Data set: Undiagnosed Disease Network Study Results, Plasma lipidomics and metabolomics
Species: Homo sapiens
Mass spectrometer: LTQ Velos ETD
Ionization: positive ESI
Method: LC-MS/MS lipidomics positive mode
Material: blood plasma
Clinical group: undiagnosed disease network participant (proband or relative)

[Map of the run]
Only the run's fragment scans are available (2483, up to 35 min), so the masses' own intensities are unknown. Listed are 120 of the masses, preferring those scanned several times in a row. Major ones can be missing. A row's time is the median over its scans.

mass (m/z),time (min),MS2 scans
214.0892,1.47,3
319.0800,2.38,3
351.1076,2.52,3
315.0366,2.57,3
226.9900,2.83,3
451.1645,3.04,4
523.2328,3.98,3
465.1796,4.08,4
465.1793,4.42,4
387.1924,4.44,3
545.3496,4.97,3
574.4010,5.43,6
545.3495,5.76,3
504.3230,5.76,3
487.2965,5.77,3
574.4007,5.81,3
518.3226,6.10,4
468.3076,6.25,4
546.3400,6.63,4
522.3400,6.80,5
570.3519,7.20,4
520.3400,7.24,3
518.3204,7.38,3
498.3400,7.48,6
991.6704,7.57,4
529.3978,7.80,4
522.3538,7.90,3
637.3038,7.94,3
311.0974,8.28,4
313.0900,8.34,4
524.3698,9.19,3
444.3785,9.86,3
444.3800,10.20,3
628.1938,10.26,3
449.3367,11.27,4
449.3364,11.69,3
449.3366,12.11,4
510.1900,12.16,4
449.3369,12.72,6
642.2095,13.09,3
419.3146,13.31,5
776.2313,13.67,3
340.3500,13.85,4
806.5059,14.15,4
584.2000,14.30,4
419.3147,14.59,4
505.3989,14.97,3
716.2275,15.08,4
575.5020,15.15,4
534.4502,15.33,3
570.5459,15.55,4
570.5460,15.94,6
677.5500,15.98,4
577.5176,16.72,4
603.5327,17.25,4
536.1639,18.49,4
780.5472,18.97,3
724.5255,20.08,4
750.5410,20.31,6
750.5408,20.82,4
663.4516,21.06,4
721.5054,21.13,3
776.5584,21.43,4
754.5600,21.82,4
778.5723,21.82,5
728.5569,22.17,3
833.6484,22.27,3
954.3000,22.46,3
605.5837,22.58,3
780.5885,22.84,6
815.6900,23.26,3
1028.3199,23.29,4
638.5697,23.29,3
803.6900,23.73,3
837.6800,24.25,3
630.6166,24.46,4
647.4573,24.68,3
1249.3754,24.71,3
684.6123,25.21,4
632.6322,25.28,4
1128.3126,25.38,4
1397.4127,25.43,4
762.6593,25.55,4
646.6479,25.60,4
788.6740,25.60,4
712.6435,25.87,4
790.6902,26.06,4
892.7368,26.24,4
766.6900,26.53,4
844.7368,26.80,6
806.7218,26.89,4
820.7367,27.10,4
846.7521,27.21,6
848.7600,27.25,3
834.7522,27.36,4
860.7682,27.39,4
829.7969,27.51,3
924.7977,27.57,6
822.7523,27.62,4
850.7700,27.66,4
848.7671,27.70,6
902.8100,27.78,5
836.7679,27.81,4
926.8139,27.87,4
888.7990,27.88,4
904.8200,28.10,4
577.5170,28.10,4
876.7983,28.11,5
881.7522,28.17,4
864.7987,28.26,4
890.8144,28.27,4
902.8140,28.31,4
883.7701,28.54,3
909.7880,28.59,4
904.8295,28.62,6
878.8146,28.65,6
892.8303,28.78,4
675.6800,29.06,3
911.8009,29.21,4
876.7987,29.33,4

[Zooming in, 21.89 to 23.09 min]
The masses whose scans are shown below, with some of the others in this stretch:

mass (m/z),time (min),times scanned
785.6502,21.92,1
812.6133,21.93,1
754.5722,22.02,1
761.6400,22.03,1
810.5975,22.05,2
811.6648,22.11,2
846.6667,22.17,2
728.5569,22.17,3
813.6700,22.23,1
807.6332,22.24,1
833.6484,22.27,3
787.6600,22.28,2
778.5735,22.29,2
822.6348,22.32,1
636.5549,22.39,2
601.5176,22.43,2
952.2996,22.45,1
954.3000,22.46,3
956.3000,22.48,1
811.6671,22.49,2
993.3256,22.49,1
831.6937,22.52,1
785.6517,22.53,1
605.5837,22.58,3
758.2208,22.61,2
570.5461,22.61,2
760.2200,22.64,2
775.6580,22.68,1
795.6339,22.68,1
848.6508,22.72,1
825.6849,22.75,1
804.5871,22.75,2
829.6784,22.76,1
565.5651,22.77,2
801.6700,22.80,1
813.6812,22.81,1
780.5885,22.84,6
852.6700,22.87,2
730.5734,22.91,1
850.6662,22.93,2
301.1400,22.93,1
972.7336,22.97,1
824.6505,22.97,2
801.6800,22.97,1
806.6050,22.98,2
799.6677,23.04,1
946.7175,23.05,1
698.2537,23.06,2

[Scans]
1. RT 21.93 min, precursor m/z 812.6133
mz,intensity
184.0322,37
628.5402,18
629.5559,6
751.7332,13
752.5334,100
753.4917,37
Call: Likely formula C46H86NO8P ([M+H]+, ion C46H87NO8P+). A better scan would help confirm this. (p = 0.93).
Peak formulas, by exact mass: 752.5334 C43H77O8P+•; 628.5402 C37H75NO4P+

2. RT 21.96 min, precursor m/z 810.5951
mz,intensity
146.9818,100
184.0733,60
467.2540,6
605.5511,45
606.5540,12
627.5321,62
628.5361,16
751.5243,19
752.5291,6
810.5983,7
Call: Ion formula C44H86NNaO8P+; adduct and structure open. A better scan would help confirm this. (p = 0.92).
Peak formulas, by exact mass: 810.5983 C44H86NNaO8P+ (precursor); 751.5243 C41H77NaO8P+ (loss of C3H9N); 605.5511 C39H73O4+; 467.2540 C23H41NaO6P+; 146.9818 C2H5NaO4P+

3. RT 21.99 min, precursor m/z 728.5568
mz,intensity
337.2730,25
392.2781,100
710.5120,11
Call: Ion formula probably C41H79NO7P+. (p = 0.82).
Peak formulas, by exact mass: 392.2781 C23H38NO4+; 337.2730 C21H37O3+

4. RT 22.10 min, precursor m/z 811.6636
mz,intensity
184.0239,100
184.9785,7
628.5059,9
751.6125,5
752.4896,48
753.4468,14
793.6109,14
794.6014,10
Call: Ion formula probably C47H92N2O6P+. A better scan would help confirm this.

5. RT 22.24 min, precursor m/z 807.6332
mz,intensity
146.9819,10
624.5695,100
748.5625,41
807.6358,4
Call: A weak lead: SM 40:2;O2, C45H89N2O6P, [M+Na]+. (p = 0.51).
Peak formulas, by exact mass: 807.6358 C45H89N2NaO6P+ (precursor); 748.5625 C42H80NNaO6P+ (loss of C3H9N); 146.9819 C2H5NaO4P+

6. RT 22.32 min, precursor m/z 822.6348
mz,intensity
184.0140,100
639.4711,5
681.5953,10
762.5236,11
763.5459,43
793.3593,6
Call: Ion formula probably C48H89NO7P+. A better scan would help confirm this.

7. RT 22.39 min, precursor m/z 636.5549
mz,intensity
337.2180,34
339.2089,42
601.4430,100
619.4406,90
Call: Ion formula probably C39H74NO5+. A better scan would help confirm this. Much of the strong signal is not assigned to this ion.

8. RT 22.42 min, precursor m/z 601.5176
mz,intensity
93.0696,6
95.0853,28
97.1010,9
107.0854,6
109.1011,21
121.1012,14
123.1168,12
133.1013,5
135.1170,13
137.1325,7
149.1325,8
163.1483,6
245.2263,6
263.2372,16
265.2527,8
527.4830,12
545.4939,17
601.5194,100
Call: Ion formula probably C39H69O4+. (p = 0.85).
Peak formulas, by exact mass: 601.5194 C39H69O4+ (precursor); 545.4939 C36H65O3+ (loss of C3H4O); 527.4830 C36H63O2+ (loss of C3H6O2); 265.2527 C18H33O+; 263.2372 C18H31O+; 245.2263 C18H29+; 163.1483 C12H19+; 149.1325 C11H17+; 137.1325 C10H17+; 135.1170 C10H15+; 133.1013 C10H13+; 123.1168 C9H15+; 121.1012 C9H13+; 109.1011 C8H13+; 107.0854 C8H11+; 97.1010 C7H13+; 95.0853 C7H11+; 93.0696 C7H9+

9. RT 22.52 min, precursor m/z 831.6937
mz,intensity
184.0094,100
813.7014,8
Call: Ion formula probably C47H96N2O7P+. A better scan would help confirm this. Much of the strong signal is not assigned to this ion.

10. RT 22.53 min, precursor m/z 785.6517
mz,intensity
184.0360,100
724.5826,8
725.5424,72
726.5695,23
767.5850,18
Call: Likely formula C45H89N2O6P ([M+H]+, ion C45H90N2O6P+).

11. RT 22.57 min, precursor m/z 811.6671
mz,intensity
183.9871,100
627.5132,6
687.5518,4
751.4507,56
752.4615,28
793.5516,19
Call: Ion formula C47H92N2O6P+; adduct and structure open. A better scan would help confirm this. Much of the strong signal is not assigned to this ion.

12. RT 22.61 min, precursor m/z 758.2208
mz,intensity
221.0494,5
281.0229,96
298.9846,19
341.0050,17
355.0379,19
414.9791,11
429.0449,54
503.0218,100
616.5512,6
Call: Likely siloxane background ion. A better scan would help confirm this. (p = 0.93)

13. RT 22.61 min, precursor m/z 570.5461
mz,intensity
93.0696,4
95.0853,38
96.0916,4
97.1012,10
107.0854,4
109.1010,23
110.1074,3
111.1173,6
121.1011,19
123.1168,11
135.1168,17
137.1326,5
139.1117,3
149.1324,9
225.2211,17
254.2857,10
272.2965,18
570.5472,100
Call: Ion formula probably C35H72NO4+. A better scan would help confirm this. (p = 0.60).
Peak formulas, by exact mass: 570.5472 C35H72NO4+ (precursor); 225.2211 C15H29O+; 149.1324 C11H17+; 139.1117 C9H15O+; 137.1326 C10H17+; 135.1168 C10H15+; 123.1168 C9H15+; 121.1011 C9H13+; 111.1173 C8H15+; 109.1010 C8H13+; 107.0854 C8H11+; 97.1012 C7H13+; 95.0853 C7H11+; 93.0696 C7H9+

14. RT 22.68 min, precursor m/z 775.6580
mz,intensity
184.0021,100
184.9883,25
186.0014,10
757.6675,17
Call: Ion formula probably C44H90N2O6P+. The selected precursor is its M+2 isotope peak.

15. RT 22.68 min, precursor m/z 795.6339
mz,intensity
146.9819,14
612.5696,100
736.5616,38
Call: Likely formula C44H89N2O6P ([M+Na]+, ion C44H89N2NaO6P+). (p = 0.78). Class: Sphingolipids.
Peak formulas, by exact mass: 736.5616 C41H80NNaO6P+ (loss of C3H9N); 146.9819 C2H5NaO4P+

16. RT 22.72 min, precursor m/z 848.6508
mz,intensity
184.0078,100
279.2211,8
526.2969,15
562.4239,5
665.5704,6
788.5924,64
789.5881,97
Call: Lipid PC O-42:6 (C50H90NO7P, [M+H]+); chains and positions are not fixed. A better scan would help confirm this. (p = 0.92).
Peak formulas, by exact mass: 788.5924 C47H83NO6P+ (loss of C3H8O); 562.4239 C30H61NO6P+

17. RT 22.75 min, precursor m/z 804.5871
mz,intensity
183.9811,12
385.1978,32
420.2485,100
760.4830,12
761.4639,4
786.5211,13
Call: Ion formula C47H83NO7P+; adduct and structure open. A better scan would help confirm this.

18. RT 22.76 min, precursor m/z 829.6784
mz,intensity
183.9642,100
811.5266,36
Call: Ion formula probably C47H94N2O7P+. A better scan would help confirm this. (p = 0.76).
Peak formulas, by exact mass: 183.9642 C2H3NO7P+

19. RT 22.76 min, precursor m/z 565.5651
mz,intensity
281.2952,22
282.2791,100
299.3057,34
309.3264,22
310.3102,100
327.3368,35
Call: Likely N-[2-(hexadecanoylamino)ethyl]octadecanamide, CCCCCCCCCCCCCCCCCC(=O)NCCNC(=O)CCCCCCCCCCCCCCC or a close isomer (C36H72N2O2, [M+H]+). (p = 0.73). Class: Fatty Acyls.
Peak formulas, by exact mass: 327.3368 C20H43N2O+; 310.3102 C20H40NO+; 309.3264 C20H41N2+; 299.3057 C18H39N2O+; 282.2791 C18H36NO+; 281.2952 C18H37N2+

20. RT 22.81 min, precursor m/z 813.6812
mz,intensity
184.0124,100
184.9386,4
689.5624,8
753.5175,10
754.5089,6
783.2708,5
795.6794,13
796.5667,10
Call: Likely the lipid SM 42:2;O2 (C47H93N2O6P, [M+H]+). A better scan would help confirm this. (p = 0.82)

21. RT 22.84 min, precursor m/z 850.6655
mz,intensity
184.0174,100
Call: Ion formula probably C50H93NO7P+. A better scan would help confirm this.

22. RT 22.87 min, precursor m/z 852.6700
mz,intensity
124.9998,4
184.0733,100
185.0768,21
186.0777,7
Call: Likely the lipid PC O-42:5 (C50H92NO7P, [M+H]+). The selected precursor is its M+2 isotope peak. (p = 0.73)

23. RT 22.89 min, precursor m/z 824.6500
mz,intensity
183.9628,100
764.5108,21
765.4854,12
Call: Ion formula C48H91NO7P+; adduct and structure open. A better scan would help confirm this.

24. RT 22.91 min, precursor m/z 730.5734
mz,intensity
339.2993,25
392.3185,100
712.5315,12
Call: Ion formula probably C41H81NO7P+. A better scan would help confirm this. (p = 0.88)

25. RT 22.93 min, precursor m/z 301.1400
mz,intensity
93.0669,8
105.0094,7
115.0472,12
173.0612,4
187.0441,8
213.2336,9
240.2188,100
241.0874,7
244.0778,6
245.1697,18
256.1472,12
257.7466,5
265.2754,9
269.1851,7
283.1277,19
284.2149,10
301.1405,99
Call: Ion formula probably C16H22NaO4+. A better scan would help confirm this.

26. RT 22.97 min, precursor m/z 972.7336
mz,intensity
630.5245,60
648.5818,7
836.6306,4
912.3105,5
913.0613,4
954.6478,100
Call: Ion formula C54H102NO13+; adduct and structure open. A better scan would help confirm this. Much of the strong signal is not assigned to this ion.

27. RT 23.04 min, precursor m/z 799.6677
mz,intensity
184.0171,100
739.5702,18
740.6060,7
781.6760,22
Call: Ion formula probably C46H92N2O6P+. A better scan would help confirm this.

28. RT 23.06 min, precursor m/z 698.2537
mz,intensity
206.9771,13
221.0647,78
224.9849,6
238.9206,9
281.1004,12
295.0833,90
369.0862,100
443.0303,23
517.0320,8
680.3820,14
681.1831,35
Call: Likely siloxane background ion. A better scan would help confirm this. (p = 0.93)

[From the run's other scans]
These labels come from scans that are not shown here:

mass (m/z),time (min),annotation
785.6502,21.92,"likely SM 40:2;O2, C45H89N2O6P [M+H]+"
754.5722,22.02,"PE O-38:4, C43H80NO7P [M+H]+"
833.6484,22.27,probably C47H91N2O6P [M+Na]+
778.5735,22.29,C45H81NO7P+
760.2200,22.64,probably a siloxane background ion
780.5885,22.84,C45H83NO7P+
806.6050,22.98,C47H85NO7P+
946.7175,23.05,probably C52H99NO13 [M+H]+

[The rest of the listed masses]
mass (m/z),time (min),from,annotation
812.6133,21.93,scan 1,probably C46H86NO8P [M+H]+
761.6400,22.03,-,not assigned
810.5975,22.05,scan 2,probably C44H86NNaO8P+
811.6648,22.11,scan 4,tentatively C47H92N2O6P+
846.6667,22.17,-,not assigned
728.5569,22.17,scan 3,tentatively C41H79NO7P+
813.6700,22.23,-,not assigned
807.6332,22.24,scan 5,"tentatively SM 40:2;O2, C45H89N2O6P [M+Na]+"
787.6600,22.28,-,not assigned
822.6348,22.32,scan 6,tentatively C48H89NO7P+
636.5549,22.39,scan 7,tentatively C39H74NO5+ (the spectrum may be mixed)
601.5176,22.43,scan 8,tentatively C39H69O4+
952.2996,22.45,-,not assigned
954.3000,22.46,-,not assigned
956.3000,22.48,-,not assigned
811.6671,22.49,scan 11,probably C47H92N2O6P+ (the spectrum may be mixed)
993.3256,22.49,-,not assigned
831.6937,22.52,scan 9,tentatively C47H96N2O7P+ (the spectrum may be mixed)
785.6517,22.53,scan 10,probably C45H89N2O6P [M+H]+
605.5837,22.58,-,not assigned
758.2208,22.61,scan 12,probably a siloxane background ion
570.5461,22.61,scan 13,tentatively C35H72NO4+
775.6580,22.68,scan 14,perhaps an isotope peak of C44H90N2O6P+
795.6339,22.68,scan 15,probably C44H89N2O6P [M+Na]+
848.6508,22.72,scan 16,"likely PC O-42:6, C50H90NO7P [M+H]+"
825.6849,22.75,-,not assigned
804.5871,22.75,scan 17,probably C47H83NO7P+
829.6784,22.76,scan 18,tentatively C47H94N2O7P+
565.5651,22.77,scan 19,"likely N-[2-(hexadecanoylamino)ethyl]octadecanamide or an isomer, C36H72N2O2 [M+H]+, usually a lab contaminant"
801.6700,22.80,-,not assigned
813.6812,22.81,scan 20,"likely SM 42:2;O2, C47H93N2O6P [M+H]+"
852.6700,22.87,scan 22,perhaps an isotope peak of C50H93NO7P+
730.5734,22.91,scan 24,tentatively C41H81NO7P+
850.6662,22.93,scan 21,tentatively C50H93NO7P+
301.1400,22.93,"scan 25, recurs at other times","tentatively C16H22NaO4+ (perhaps background, or a peak's tail)"
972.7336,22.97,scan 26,probably C54H102NO13+ (the spectrum may be mixed)
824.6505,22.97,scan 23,probably C48H91NO7P+
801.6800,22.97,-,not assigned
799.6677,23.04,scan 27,tentatively C46H92N2O6P+
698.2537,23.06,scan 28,probably a siloxane background ion